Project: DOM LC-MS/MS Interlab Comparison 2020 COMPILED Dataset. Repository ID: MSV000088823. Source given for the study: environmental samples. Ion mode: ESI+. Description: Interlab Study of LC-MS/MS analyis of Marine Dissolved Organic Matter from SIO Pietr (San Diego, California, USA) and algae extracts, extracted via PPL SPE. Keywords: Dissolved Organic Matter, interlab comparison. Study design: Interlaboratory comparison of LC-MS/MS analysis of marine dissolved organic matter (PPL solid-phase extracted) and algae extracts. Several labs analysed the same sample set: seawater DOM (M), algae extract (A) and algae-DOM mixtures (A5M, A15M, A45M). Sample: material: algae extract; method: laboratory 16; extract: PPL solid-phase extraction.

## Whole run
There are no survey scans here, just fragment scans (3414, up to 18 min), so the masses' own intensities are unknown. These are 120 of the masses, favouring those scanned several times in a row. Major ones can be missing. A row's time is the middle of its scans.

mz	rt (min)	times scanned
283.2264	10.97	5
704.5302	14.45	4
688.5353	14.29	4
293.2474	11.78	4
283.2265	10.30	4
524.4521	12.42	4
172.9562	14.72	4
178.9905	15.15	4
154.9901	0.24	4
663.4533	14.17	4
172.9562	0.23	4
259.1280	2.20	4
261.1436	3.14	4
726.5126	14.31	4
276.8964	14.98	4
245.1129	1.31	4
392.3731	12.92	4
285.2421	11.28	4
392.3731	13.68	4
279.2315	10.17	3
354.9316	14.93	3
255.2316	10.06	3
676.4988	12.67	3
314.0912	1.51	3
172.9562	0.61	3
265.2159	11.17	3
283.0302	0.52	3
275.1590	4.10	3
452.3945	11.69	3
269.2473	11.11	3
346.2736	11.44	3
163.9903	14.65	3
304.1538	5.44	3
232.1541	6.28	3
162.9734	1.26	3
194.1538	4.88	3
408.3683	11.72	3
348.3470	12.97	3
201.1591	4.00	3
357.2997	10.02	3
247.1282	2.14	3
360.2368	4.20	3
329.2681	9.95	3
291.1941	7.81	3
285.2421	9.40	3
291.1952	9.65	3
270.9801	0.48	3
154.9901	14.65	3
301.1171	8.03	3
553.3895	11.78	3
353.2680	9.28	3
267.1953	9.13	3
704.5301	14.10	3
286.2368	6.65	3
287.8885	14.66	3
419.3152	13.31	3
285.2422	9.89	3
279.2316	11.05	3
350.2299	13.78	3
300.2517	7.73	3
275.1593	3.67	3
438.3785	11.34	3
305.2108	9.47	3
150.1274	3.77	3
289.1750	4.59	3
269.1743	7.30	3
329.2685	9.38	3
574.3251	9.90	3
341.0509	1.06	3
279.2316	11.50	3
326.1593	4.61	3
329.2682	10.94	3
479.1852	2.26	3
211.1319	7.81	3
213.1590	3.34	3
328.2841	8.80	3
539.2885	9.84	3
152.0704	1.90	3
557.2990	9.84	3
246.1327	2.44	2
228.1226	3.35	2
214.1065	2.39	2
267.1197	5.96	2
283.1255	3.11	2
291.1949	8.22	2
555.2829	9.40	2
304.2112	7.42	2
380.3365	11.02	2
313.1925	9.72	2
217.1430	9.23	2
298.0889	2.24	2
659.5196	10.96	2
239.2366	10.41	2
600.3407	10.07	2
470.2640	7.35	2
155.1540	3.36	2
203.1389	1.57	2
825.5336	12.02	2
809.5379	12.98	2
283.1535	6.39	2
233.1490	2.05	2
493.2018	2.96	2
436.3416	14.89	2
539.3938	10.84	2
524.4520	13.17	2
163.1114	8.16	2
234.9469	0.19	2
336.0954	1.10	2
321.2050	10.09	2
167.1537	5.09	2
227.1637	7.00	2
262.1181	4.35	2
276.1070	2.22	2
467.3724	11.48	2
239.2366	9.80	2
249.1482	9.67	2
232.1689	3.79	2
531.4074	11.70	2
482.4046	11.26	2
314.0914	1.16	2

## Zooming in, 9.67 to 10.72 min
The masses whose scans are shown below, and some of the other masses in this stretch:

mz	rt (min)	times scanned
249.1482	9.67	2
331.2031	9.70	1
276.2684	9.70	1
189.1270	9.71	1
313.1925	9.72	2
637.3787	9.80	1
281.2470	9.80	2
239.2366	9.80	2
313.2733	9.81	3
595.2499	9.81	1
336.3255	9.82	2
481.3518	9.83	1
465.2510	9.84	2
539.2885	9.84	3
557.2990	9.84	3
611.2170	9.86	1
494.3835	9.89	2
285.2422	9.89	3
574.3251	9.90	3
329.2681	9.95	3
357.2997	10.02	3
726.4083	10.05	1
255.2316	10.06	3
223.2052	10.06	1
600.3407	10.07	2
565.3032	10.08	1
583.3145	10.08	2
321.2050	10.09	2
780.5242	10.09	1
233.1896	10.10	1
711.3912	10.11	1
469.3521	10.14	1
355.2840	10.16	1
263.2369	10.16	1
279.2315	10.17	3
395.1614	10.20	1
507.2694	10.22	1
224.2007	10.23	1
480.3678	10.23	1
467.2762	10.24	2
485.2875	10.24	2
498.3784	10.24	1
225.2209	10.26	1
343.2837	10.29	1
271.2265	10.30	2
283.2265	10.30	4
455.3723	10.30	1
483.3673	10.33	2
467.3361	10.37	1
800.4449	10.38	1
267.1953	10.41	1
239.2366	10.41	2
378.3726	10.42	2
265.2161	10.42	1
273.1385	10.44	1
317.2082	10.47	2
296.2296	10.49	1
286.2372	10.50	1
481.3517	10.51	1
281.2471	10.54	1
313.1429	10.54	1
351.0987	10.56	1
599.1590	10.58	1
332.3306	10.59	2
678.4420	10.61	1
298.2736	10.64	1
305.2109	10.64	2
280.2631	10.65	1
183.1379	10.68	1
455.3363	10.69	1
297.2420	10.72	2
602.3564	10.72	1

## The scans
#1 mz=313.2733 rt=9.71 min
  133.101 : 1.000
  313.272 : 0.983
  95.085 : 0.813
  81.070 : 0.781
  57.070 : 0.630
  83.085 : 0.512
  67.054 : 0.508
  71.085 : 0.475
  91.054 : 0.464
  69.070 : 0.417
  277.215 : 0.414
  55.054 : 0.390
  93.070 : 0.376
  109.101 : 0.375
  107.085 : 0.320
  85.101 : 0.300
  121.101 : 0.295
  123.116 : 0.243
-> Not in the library, but it fragments like FA 18:1 offset by +30.0106 = +CH2O. 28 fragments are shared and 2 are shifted. Ion C19H37O3+, neutral C19H36O3. The formula is firmer than the structure.
Peaks:
  55.054 C4H7+
  57.070 C4H9+
  67.054 C5H7+
  69.070 C5H9+
  71.085 C5H11+
  81.070 C6H9+
  83.085 C6H11+
  85.101 C6H13+
  91.054 C7H7+
  93.070 C7H9+
  95.085 C7H11+
  107.085 C8H11+
  109.101 C8H13+
  121.101 C9H13+
  123.116 C9H15+
  133.101 C10H13+
  313.272 C19H37O3+ (precursor)

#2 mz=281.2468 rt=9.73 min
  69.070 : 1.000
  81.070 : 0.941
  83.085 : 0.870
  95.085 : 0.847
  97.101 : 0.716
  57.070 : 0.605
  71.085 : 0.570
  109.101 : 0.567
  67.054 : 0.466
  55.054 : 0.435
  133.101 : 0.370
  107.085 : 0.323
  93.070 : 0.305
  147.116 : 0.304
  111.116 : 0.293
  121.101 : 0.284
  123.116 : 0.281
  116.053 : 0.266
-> Ion formula C18H33O2+; adduct and structure open. (p = 1.00). Class: Fatty Acyls.
Peaks:
  55.054 C4H7+
  57.070 C4H9+
  67.054 C5H7+
  69.070 C5H9+
  71.085 C5H11+
  81.070 C6H9+
  83.085 C6H11+
  93.070 C7H9+
  95.085 C7H11+
  97.101 C7H13+
  107.085 C8H11+
  109.101 C8H13+
  111.116 C8H15+
  121.101 C9H13+
  123.116 C9H15+
  133.101 C10H13+
  147.116 C11H15+

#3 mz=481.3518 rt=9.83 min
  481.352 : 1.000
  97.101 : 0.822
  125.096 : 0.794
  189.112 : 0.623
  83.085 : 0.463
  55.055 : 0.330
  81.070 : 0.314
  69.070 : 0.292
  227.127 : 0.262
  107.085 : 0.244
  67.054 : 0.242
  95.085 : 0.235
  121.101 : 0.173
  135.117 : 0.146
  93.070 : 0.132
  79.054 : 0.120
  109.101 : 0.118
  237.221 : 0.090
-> Best ion formula, uncertain: C28H49O6+. (p = 0.81).
Peaks:
  55.055 C4H7+
  67.054 C5H7+
  69.070 C5H9+
  79.054 C6H7+
  81.070 C6H9+
  83.085 C6H11+
  93.070 C7H9+
  95.085 C7H11+
  97.101 C7H13+
  107.085 C8H11+
  109.101 C8H13+
  121.101 C9H13+
  125.096 C8H13O+
  135.117 C10H15+
  189.112 C9H17O4+
  227.127 C12H19O4+
  237.221 C16H29O+
  481.352 C28H49O6+ (precursor)

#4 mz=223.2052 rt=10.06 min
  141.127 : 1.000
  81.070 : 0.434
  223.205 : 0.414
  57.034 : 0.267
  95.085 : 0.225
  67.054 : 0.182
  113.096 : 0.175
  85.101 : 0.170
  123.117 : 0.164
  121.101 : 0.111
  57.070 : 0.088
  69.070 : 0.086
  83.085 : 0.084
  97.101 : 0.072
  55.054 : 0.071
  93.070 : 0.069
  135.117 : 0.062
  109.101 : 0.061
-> Ion formula C15H27O+; adduct and structure open. (p = 1.00).
Peaks:
  55.054 C4H7+
  57.034 C3H5O+
  57.070 C4H9+
  67.054 C5H7+
  69.070 C5H9+
  81.070 C6H9+
  83.085 C6H11+
  85.101 C6H13+
  93.070 C7H9+
  95.085 C7H11+
  97.101 C7H13+
  109.101 C8H13+
  113.096 C7H13O+
  121.101 C9H13+
  123.117 C9H15+
  135.117 C10H15+
  141.127 C9H17O+
  223.205 C15H27O+ (precursor)

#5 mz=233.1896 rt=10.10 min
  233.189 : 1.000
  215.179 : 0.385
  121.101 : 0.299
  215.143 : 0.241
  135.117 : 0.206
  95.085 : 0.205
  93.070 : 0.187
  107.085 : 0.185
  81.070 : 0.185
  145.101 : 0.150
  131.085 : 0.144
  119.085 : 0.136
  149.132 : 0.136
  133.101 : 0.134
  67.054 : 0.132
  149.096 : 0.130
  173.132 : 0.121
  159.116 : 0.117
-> Ion formula C16H25O+; adduct and structure open. (p = 1.00).
Peaks:
  67.054 C5H7+
  81.070 C6H9+
  93.070 C7H9+
  95.085 C7H11+
  107.085 C8H11+
  119.085 C9H11+
  121.101 C9H13+
  131.085 C10H11+
  133.101 C10H13+
  135.117 C10H15+
  145.101 C11H13+
  149.096 C10H13O+
  149.132 C11H17+
  159.116 C12H15+
  173.132 C13H17+
  215.179 C16H23+
  233.189 C16H25O+ (precursor)

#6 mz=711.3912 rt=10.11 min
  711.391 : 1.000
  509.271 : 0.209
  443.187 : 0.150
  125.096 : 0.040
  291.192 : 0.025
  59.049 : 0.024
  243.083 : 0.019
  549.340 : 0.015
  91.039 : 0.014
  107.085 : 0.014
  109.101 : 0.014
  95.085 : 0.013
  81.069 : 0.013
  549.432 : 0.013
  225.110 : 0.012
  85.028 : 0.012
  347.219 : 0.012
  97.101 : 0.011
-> Likely formula C35H60O13 ([M+Na]+, ion C35H60NaO13+). (p = 0.92).
Peaks:
  59.049 C3H7O+
  81.069 C6H9+
  85.028 C4H5O2+
  91.039 C3H7O3+
  95.085 C7H11+
  97.101 C7H13+
  107.085 C8H11+
  109.101 C8H13+
  125.096 C8H13O+
  225.110 C10H18NaO4+
  243.083 C9H16NaO6+
  291.192 C16H28NaO3+
  347.219 C19H32NaO4+
  443.187 C19H32NaO10+
  509.271 C25H42NaO9+
  549.340 C29H50NaO8+
  711.391 C35H60NaO13+ (precursor)

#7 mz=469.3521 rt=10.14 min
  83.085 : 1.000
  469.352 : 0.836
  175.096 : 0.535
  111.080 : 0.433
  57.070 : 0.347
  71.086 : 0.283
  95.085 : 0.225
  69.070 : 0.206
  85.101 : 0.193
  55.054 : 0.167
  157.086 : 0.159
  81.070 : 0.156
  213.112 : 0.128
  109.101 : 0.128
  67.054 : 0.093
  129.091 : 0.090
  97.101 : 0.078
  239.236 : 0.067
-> Best ion formula, uncertain: C27H49O6+. (p = 0.88).
Peaks:
  55.054 C4H7+
  57.070 C4H9+
  67.054 C5H7+
  69.070 C5H9+
  71.086 C5H11+
  81.070 C6H9+
  83.085 C6H11+
  85.101 C6H13+
  95.085 C7H11+
  97.101 C7H13+
  109.101 C8H13+
  111.080 C7H11O+
  129.091 C7H13O2+
  157.086 C8H13O3+
  175.096 C8H15O4+
  213.112 C11H17O4+
  239.236 C16H31O+
  469.352 C27H49O6+ (precursor)

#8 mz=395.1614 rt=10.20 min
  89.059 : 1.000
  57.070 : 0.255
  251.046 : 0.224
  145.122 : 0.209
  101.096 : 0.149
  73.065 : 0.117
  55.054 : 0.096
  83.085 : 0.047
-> Likely formula C20H27O6P ([M+H]+, ion C20H28O6P+). (p = 0.95). Class: Organic phosphoric acids and derivatives.
Chance of each structure for C20H27O6P [M+H]+:
  CCCCOCCOCCOP(=O)(Oc1ccccc1)Oc1ccccc1 (in silico): 0.20
  none of these: 0.80
Peaks:
  55.054 C4H7+
  57.070 C4H9+
  73.065 C4H9O+
  83.085 C6H11+
  89.059 C4H9O2+
  101.096 C6H13O+
  145.122 C8H17O2+
  251.046 C12H12O4P+

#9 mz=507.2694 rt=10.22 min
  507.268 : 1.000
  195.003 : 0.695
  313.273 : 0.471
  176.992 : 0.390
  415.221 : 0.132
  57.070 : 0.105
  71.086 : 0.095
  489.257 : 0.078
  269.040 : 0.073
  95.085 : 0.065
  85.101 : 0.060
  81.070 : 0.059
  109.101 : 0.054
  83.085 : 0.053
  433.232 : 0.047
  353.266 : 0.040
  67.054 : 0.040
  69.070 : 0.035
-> [M+Na]+ of LPG 16:0, C22H45O9P. (p = 0.91).
Peaks:
  57.070 C4H9+
  67.054 C5H7+
  69.070 C5H9+
  71.086 C5H11+
  81.070 C6H9+
  83.085 C6H11+
  85.101 C6H13+
  95.085 C7H11+
  109.101 C8H13+
  176.992 C3H7NaO5P+
  195.003 C3H9NaO6P+
  313.273 C19H37O3+
  353.266 C19H38NaO4+
  415.221 C19H37NaO6P+
  433.232 C19H39NaO7P+
  489.257 C22H43NaO8P+
  507.268 C22H45NaO9P+ (precursor)

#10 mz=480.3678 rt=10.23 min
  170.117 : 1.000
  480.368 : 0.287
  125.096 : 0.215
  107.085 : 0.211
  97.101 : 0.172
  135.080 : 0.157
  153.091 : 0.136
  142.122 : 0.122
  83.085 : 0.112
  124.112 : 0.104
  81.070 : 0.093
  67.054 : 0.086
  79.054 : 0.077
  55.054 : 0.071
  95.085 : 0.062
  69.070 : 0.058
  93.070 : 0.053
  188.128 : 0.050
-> Ion formula C28H50NO5+; adduct and structure open. (p = 0.93).
Peaks:
  55.054 C4H7+
  67.054 C5H7+
  69.070 C5H9+
  79.054 C6H7+
  81.070 C6H9+
  83.085 C6H11+
  93.070 C7H9+
  95.085 C7H11+
  97.101 C7H13+
  107.085 C8H11+
  124.112 C8H14N+
  125.096 C8H13O+
  135.080 C9H11O+
  142.122 C8H16NO+
  153.091 C9H13O2+
  170.117 C9H16NO2+
  188.128 C9H18NO3+
  480.368 C28H50NO5+ (precursor)

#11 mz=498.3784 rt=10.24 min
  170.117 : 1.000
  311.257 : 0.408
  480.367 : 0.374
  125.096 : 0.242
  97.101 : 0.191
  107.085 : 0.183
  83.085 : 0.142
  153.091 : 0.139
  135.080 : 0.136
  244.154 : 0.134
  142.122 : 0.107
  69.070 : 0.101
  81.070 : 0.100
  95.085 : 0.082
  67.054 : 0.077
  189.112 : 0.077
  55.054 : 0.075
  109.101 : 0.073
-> Likely formula C28H51NO6 ([M+H]+, ion C28H52NO6+). (p = 0.99). Class: Glycerolipids.
Chance of each structure for C28H51NO6 [M+H]+:
  CCCCCCC=CCCCCCCCC(=O)OC(CO)COC(=O)CCCCCCCC(N)=O (in silico): 0.09
  CCCCCCC=CCCCCCCCC(=O)OCC(O)COC(=O)CCCCCCCC(N)=O (in silico): 0.04
  none of these: 0.87
Peaks:
  55.054 C4H7+
  67.054 C5H7+
  69.070 C5H9+
  81.070 C6H9+
  83.085 C6H11+
  95.085 C7H11+
  97.101 C7H13+
  107.085 C8H11+
  109.101 C8H13+
  125.096 C8H13O+
  135.080 C9H11O+
  142.122 C8H16NO+
  153.091 C9H13O2+
  170.117 C9H16NO2+
  189.112 C9H17O4+
  244.154 C12H22NO4+
  311.257 C19H35O3+
  480.367 C28H50NO5+

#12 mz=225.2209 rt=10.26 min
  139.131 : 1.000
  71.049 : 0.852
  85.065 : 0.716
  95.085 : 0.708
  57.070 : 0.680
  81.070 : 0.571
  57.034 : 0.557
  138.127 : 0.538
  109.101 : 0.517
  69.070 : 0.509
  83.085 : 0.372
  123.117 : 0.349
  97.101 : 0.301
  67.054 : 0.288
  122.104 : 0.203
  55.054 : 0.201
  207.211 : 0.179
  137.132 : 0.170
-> Precursor loses H2O to 207.211. Small ions: 137.132 C10H17+, 123.117 C9H15+, 109.101 C8H13+, 97.101 C7H13+, 95.085 C7H11+, 85.065 C5H9O+, 83.085 C6H11+, 81.070 C6H9+, 71.049 C4H7O+, 69.070 C5H9+, 67.054 C5H7+, 57.070 C4H9+, 57.034 C3H5O+, 55.054 C4H7+.

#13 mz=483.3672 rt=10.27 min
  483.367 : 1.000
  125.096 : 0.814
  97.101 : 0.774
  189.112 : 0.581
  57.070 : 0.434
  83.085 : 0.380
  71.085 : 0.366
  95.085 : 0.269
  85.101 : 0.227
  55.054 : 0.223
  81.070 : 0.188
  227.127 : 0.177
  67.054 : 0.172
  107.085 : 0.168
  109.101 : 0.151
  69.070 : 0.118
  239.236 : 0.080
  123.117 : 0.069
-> Precursor ion composition C28H51O6+; no structure assigned.
Peaks:
  55.054 C4H7+
  57.070 C4H9+
  67.054 C5H7+
  69.070 C5H9+
  71.085 C5H11+
  81.070 C6H9+
  83.085 C6H11+
  85.101 C6H13+
  95.085 C7H11+
  97.101 C7H13+
  107.085 C8H11+
  109.101 C8H13+
  123.117 C9H15+
  125.096 C8H13O+
  189.112 C9H17O4+
  227.127 C12H19O4+
  239.236 C16H31O+
  483.367 C28H51O6+ (precursor)

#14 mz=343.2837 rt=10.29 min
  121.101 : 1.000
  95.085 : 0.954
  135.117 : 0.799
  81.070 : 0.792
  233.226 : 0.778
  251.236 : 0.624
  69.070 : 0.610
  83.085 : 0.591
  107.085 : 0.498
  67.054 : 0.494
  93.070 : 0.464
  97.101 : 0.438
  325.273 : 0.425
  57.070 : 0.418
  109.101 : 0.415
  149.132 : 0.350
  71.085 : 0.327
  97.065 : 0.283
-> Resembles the [M+H]+ spectrum of MG 18:1 (m/z 357.2999); the precursor differs by -CH2. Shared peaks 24, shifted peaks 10. That gives C20H38O4 ([M+H]+). Likely change: one CH2 fewer (demethylated form or lower homolog).
Peaks:
  57.070 C4H9+
  67.054 C5H7+
  69.070 C5H9+
  71.085 C5H11+
  81.070 C6H9+
  83.085 C6H11+
  93.070 C7H9+
  95.085 C7H11+
  97.065 C6H9O+
  97.101 C7H13+
  107.085 C8H11+
  109.101 C8H13+
  121.101 C9H13+
  135.117 C10H15+
  149.132 C11H17+
  233.226 C17H29+
  251.236 C17H31O+
  325.273 C20H37O3+

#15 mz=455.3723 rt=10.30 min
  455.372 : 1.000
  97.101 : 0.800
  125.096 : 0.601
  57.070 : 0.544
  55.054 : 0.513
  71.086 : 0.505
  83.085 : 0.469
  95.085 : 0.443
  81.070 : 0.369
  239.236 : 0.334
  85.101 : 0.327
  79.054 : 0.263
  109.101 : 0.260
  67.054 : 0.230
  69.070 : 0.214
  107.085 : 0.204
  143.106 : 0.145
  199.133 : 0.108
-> Best ion formula, uncertain: C27H51O5+. (p = 0.88). Class: Glycerolipids.
Peaks:
  55.054 C4H7+
  57.070 C4H9+
  67.054 C5H7+
  69.070 C5H9+
  71.086 C5H11+
  79.054 C6H7+
  81.070 C6H9+
  83.085 C6H11+
  85.101 C6H13+
  95.085 C7H11+
  97.101 C7H13+
  107.085 C8H11+
  109.101 C8H13+
  125.096 C8H13O+
  143.106 C8H15O2+
  199.133 C11H19O3+
  239.236 C16H31O+
  455.372 C27H51O5+ (precursor)

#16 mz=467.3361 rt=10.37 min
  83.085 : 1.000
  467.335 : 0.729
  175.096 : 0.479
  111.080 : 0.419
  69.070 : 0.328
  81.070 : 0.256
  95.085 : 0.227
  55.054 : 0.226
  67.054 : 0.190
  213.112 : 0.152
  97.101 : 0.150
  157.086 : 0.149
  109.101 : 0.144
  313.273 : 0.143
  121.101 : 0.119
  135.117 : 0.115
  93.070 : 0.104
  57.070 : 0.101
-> Best ion formula, uncertain: C27H47O6+. (p = 0.65).
Peaks:
  55.054 C4H7+
  57.070 C4H9+
  67.054 C5H7+
  69.070 C5H9+
  81.070 C6H9+
  83.085 C6H11+
  93.070 C7H9+
  95.085 C7H11+
  97.101 C7H13+
  109.101 C8H13+
  111.080 C7H11O+
  121.101 C9H13+
  135.117 C10H15+
  157.086 C8H13O3+
  175.096 C8H15O4+
  213.112 C11H17O4+
  313.273 C19H37O3+
  467.335 C27H47O6+ (precursor)

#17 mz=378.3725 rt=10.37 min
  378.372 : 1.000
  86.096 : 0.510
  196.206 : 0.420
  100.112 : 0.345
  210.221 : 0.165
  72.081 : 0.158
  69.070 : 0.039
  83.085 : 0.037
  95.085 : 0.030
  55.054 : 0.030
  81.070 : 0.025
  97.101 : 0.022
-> Best ion formula, uncertain: C25H48NO+. (p = 0.90).
Peaks:
  55.054 C4H7+
  69.070 C5H9+
  72.081 C4H10N+
  81.070 C6H9+
  83.085 C6H11+
  86.096 C5H12N+
  95.085 C7H11+
  97.101 C7H13+
  100.112 C6H14N+
  196.206 C13H26N+
  210.221 C14H28N+
  378.372 C25H48NO+ (precursor)

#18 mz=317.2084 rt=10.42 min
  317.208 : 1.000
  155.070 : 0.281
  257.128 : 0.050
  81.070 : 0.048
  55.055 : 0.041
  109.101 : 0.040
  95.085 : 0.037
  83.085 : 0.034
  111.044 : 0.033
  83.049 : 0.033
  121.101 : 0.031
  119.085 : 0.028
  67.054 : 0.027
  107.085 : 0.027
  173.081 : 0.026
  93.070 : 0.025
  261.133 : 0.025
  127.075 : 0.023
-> Ion formula C18H30NaO3+; adduct and structure open. Another ion of the same compound would help confirm this. (p = 0.96).
Peaks:
  55.055 C4H7+
  67.054 C5H7+
  81.070 C6H9+
  83.049 C5H7O+
  83.085 C6H11+
  93.070 C7H9+
  95.085 C7H11+
  107.085 C8H11+
  109.101 C8H13+
  111.044 C6H7O2+
  119.085 C9H11+
  121.101 C9H13+
  127.075 C7H11O2+
  155.070 C8H11O3+
  317.208 C18H30NaO3+ (precursor)

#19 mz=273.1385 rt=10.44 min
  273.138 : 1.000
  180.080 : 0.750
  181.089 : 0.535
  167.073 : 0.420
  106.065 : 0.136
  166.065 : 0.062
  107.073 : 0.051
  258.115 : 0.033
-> Best ion formula, uncertain: C19H17N2+. (p = 0.66).
Chance of each structure for C19H16N2 [M+H]+:
  N-methyl-N-phenylcarbazol-9-amine, CN(c1ccccc1)n1c2ccccc2c2ccccc21: 0.44
  none of these: 0.56
Peaks:
  106.065 C7H8N+
  166.065 C12H8N+
  167.073 C12H9N+•
  180.080 C13H10N+
  181.089 C13H11N+•
  273.138 C19H17N2+ (precursor)

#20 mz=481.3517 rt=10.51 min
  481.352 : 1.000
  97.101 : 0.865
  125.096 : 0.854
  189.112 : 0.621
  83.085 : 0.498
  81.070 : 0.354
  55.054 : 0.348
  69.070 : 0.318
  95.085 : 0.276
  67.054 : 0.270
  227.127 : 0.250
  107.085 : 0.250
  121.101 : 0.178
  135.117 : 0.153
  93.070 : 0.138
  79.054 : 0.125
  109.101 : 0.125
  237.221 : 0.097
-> Best ion formula, uncertain: C28H49O6+. (p = 0.81).
Peaks:
  55.054 C4H7+
  67.054 C5H7+
  69.070 C5H9+
  79.054 C6H7+
  81.070 C6H9+
  83.085 C6H11+
  93.070 C7H9+
  95.085 C7H11+
  97.101 C7H13+
  107.085 C8H11+
  109.101 C8H13+
  121.101 C9H13+
  125.096 C8H13O+
  135.117 C10H15+
  189.112 C9H17O4+
  227.127 C12H19O4+
  237.221 C16H29O+
  481.352 C28H49O6+ (precursor)

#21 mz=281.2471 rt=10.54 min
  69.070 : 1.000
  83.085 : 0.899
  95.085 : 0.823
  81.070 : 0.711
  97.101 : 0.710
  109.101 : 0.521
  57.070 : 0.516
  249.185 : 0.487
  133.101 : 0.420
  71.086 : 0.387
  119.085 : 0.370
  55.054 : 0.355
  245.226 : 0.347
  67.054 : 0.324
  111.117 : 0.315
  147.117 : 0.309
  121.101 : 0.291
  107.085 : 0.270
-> Ion formula C18H33O2+; adduct and structure open. (p = 1.00). Class: Fatty Acyls.
Peaks:
  55.054 C4H7+
  57.070 C4H9+
  67.054 C5H7+
  69.070 C5H9+
  71.086 C5H11+
  81.070 C6H9+
  83.085 C6H11+
  95.085 C7H11+
  97.101 C7H13+
  107.085 C8H11+
  109.101 C8H13+
  111.117 C8H15+
  119.085 C9H11+
  121.101 C9H13+
  133.101 C10H13+
  147.117 C11H15+
  245.226 C18H29+

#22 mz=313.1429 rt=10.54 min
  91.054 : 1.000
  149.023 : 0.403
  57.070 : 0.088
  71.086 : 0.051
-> [M+H]+ of C19H20O4: Benzyl butyl phthalate, CCCCOC(=O)c1ccccc1C(=O)OCc1ccccc1, or an isomer much like it. (p = 0.93). Class: Benzene and substituted derivatives.
Peaks:
  57.070 C4H9+
  71.086 C5H11+
  91.054 C7H7+
  149.023 C8H5O3+

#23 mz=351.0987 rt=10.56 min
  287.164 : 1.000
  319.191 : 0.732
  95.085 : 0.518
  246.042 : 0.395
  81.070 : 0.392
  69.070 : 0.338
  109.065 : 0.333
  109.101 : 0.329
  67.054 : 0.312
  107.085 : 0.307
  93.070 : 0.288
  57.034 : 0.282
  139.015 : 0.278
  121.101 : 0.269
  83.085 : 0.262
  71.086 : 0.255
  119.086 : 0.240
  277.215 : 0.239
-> Comes out with scan 22, and the two masses fit one molecule, C19H20O4, as [M+H]+ there and [M+K]+ here. That would make the ion C19H20KO4+.
Peaks:
  57.034 C3H5O+
  67.054 C5H7+
  69.070 C5H9+
  71.086 C5H11+
  81.070 C6H9+
  83.085 C6H11+
  93.070 C7H9+
  95.085 C7H11+
  107.085 C8H11+
  109.065 C7H9O+
  109.101 C8H13+
  119.086 C9H11+
  121.101 C9H13+
  139.015 C5H8KO2+

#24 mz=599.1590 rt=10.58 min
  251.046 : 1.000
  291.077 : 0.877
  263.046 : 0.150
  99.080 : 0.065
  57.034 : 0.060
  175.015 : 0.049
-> Likely formula C30H32O9P2 ([M+H]+, ion C30H33O9P2+). (p = 0.98). Class: Organic phosphoric acids and derivatives.
Chance of each structure for C30H32O9P2 [M+H]+:
  CC(COP(=O)(Oc1ccccc1)Oc1ccccc1)OC(C)COP(=O)(Oc1ccccc1)Oc1ccccc1: 0.11
  O=P(OCCCOCCCOP(=O)(Oc1ccccc1)Oc1ccccc1)(Oc1ccccc1)Oc1ccccc1 (in silico): 0.06
  CC(COCC(C)OP(=O)(Oc1ccccc1)Oc1ccccc1)OP(=O)(Oc1ccccc1)Oc1ccccc1 (in silico): 0.04
  none of these: 0.79
Peaks:
  57.034 C3H5O+
  99.080 C6H11O+
  175.015 C6H8O4P+
  251.046 C12H12O4P+
  263.046 C13H12O4P+
  291.077 C15H16O4P+

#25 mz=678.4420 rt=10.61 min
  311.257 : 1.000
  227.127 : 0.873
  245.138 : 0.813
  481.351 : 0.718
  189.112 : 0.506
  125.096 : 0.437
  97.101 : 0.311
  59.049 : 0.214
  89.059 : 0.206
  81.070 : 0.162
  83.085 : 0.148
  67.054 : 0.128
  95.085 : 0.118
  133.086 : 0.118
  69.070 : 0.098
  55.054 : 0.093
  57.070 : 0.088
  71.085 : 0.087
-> Likely formula C34H60O12 ([M+NH4]+, ion C34H64NO12+). (p = 0.95).
Peaks:
  55.054 C4H7+
  57.070 C4H9+
  59.049 C3H7O+
  67.054 C5H7+
  69.070 C5H9+
  71.085 C5H11+
  81.070 C6H9+
  83.085 C6H11+
  89.059 C4H9O2+
  95.085 C7H11+
  97.101 C7H13+
  125.096 C8H13O+
  133.086 C6H13O3+
  189.112 C9H17O4+
  227.127 C12H19O4+
  245.138 C12H21O5+
  311.257 C19H35O3+
  481.351 C28H49O6+

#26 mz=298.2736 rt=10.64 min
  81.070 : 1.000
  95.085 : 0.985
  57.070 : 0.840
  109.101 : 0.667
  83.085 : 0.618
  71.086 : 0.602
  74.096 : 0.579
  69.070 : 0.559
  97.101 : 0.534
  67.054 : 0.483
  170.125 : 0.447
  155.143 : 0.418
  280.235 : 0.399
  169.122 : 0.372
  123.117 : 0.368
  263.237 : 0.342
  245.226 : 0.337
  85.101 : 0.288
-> Ion formula C18H36NO2+; adduct and structure open. (p = 1.00).
Peaks:
  57.070 C4H9+
  67.054 C5H7+
  69.070 C5H9+
  71.086 C5H11+
  74.096 C4H12N+
  81.070 C6H9+
  83.085 C6H11+
  85.101 C6H13+
  95.085 C7H11+
  97.101 C7H13+
  109.101 C8H13+
  123.117 C9H15+
  155.143 C10H19O+
  169.122 C10H17O2+
  245.226 C18H29+
  263.237 C18H31O+

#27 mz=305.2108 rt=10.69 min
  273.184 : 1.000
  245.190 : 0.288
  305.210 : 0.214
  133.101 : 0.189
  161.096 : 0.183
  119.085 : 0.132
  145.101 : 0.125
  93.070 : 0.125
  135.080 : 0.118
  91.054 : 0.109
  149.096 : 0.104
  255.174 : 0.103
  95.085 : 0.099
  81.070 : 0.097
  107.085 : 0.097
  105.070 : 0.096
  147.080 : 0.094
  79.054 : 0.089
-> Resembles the [M+H-2H2O]+ spectrum of Butaprost (CCCC1(C(O)CC=CC2C(O)CC(=O)C2CCCCCCC(=O)OC)CCC1, m/z 373.2737); the precursor differs by -C5H8. (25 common, 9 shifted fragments) That gives C19H29O3+. The scaffold is a hypothesis.
Peaks:
  79.054 C6H7+
  81.070 C6H9+
  91.054 C7H7+
  93.070 C7H9+
  95.085 C7H11+
  105.070 C8H9+
  107.085 C8H11+
  119.085 C9H11+
  133.101 C10H13+
  145.101 C11H13+
  161.096 C11H13O+
  245.190 C17H25O+
  255.174 C18H23O+
  273.184 C18H25O2+
  305.210 C19H29O3+ (precursor)

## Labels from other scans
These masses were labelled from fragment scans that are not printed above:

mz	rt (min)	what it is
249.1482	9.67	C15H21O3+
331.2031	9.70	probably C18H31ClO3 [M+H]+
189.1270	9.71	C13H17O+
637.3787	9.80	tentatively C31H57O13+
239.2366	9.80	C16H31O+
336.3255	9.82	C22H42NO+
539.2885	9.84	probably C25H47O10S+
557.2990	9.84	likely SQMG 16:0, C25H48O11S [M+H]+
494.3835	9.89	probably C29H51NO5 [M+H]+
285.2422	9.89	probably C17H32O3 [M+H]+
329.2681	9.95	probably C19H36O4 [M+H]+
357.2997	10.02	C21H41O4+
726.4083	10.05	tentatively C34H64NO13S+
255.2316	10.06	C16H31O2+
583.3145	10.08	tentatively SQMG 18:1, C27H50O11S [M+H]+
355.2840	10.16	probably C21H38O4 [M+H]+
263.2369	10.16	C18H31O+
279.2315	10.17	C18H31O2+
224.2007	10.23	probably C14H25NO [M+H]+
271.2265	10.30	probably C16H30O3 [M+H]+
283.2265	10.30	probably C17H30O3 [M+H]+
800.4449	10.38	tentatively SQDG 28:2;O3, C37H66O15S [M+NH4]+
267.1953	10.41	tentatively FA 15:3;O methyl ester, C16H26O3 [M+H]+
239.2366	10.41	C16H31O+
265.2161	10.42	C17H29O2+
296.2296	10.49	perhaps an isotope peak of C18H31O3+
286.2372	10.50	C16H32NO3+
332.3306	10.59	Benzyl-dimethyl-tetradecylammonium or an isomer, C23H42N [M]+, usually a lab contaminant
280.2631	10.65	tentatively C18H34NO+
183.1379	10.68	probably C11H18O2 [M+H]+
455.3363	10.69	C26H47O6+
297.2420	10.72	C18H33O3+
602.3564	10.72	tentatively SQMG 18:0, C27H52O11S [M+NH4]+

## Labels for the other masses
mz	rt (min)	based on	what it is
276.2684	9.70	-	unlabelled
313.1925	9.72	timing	probably [M+H-H2O]+ of the molecule that gives 331.2031 (C18H31ClO3)
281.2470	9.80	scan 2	C18H33O2+
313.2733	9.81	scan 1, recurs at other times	C19H37O3+ (perhaps background, or a peak's tail)
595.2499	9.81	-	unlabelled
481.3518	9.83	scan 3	tentatively C28H49O6+
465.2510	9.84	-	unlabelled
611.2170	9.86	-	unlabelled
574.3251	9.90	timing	probably [M+NH4]+ of the molecule that gives 557.2990 (likely SQMG 16:0)
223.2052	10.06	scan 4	C15H27O+
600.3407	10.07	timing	probably [M+NH4]+ of the molecule that gives 583.3145 (tentatively SQMG 18:1)
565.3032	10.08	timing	probably [M+H-H2O]+ of the molecule that gives 583.3145 (tentatively SQMG 18:1)
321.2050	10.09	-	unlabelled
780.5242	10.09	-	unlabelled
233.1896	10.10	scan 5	C16H25O+
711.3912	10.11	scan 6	probably C35H60O13 [M+Na]+
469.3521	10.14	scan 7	tentatively C27H49O6+
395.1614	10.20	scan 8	probably C20H27O6P [M+H]+
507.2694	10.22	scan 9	LPG 16:0, C22H45O9P [M+Na]+
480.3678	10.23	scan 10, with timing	probably [M+H-H2O]+ of the molecule that gives 498.3784 (C28H51NO6)
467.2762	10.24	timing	probably [M+H-H2O]+ of the molecule that gives 507.2694 (LPG 16:0)
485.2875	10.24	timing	probably [M+H]+ of the molecule that gives 507.2694 (LPG 16:0)
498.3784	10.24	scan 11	probably C28H51NO6 [M+H]+
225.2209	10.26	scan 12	unlabelled
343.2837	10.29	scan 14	probably C20H38O4 [M+H]+
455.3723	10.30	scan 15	tentatively C27H51O5+
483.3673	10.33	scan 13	C28H51O6+
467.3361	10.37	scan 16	tentatively C27H47O6+
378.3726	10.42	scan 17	tentatively C25H48NO+
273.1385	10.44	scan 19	tentatively C19H17N2+
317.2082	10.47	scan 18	probably C18H30NaO3+
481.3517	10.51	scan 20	tentatively C28H49O6+
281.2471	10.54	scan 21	C18H33O2+
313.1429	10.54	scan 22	Benzyl butyl phthalate or an isomer, C19H20O4 [M+H]+, usually a lab contaminant
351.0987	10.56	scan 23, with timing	probably [M+K]+ of the molecule that gives 313.1429 (Benzyl butyl phthalate or an isomer), usually a lab contaminant
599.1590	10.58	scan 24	probably C30H32O9P2 [M+H]+
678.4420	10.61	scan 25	probably C34H60O12 [M+NH4]+
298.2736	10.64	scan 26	C18H36NO2+
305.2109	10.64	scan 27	C19H29O3+

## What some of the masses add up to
- At 9.70 min, 2 masses probably come from one molecule, C18H31ClO3: 331.2031 [M+H]+ and 313.1925 [M+H-H2O]+.
- At 9.84 min, 2 masses probably come from one molecule, likely SQMG 16:0 (C25H48O11S): 557.2990 [M+H]+ and 574.3251 [M+NH4]+.
- At 10.08 min, 3 masses probably come from one molecule, tentatively SQMG 18:1 (C27H50O11S): 583.3145 [M+H]+, 600.3407 [M+NH4]+ and 565.3032 [M+H-H2O]+.
- At 10.22 min, 3 masses probably come from one molecule, LPG 16:0 (C22H45O9P): 507.2694 [M+Na]+, 485.2875 [M+H]+ and 467.2762 [M+H-H2O]+.
- At 10.24 min, 2 masses probably come from one molecule, C28H51NO6: 498.3784 [M+H]+ and 480.3678 [M+H-H2O]+.
- At 10.54 min, 2 masses probably come from one molecule, Benzyl butyl phthalate or an isomer (C19H20O4), usually a lab contaminant: 313.1429 [M+H]+ and 351.0987 [M+K]+.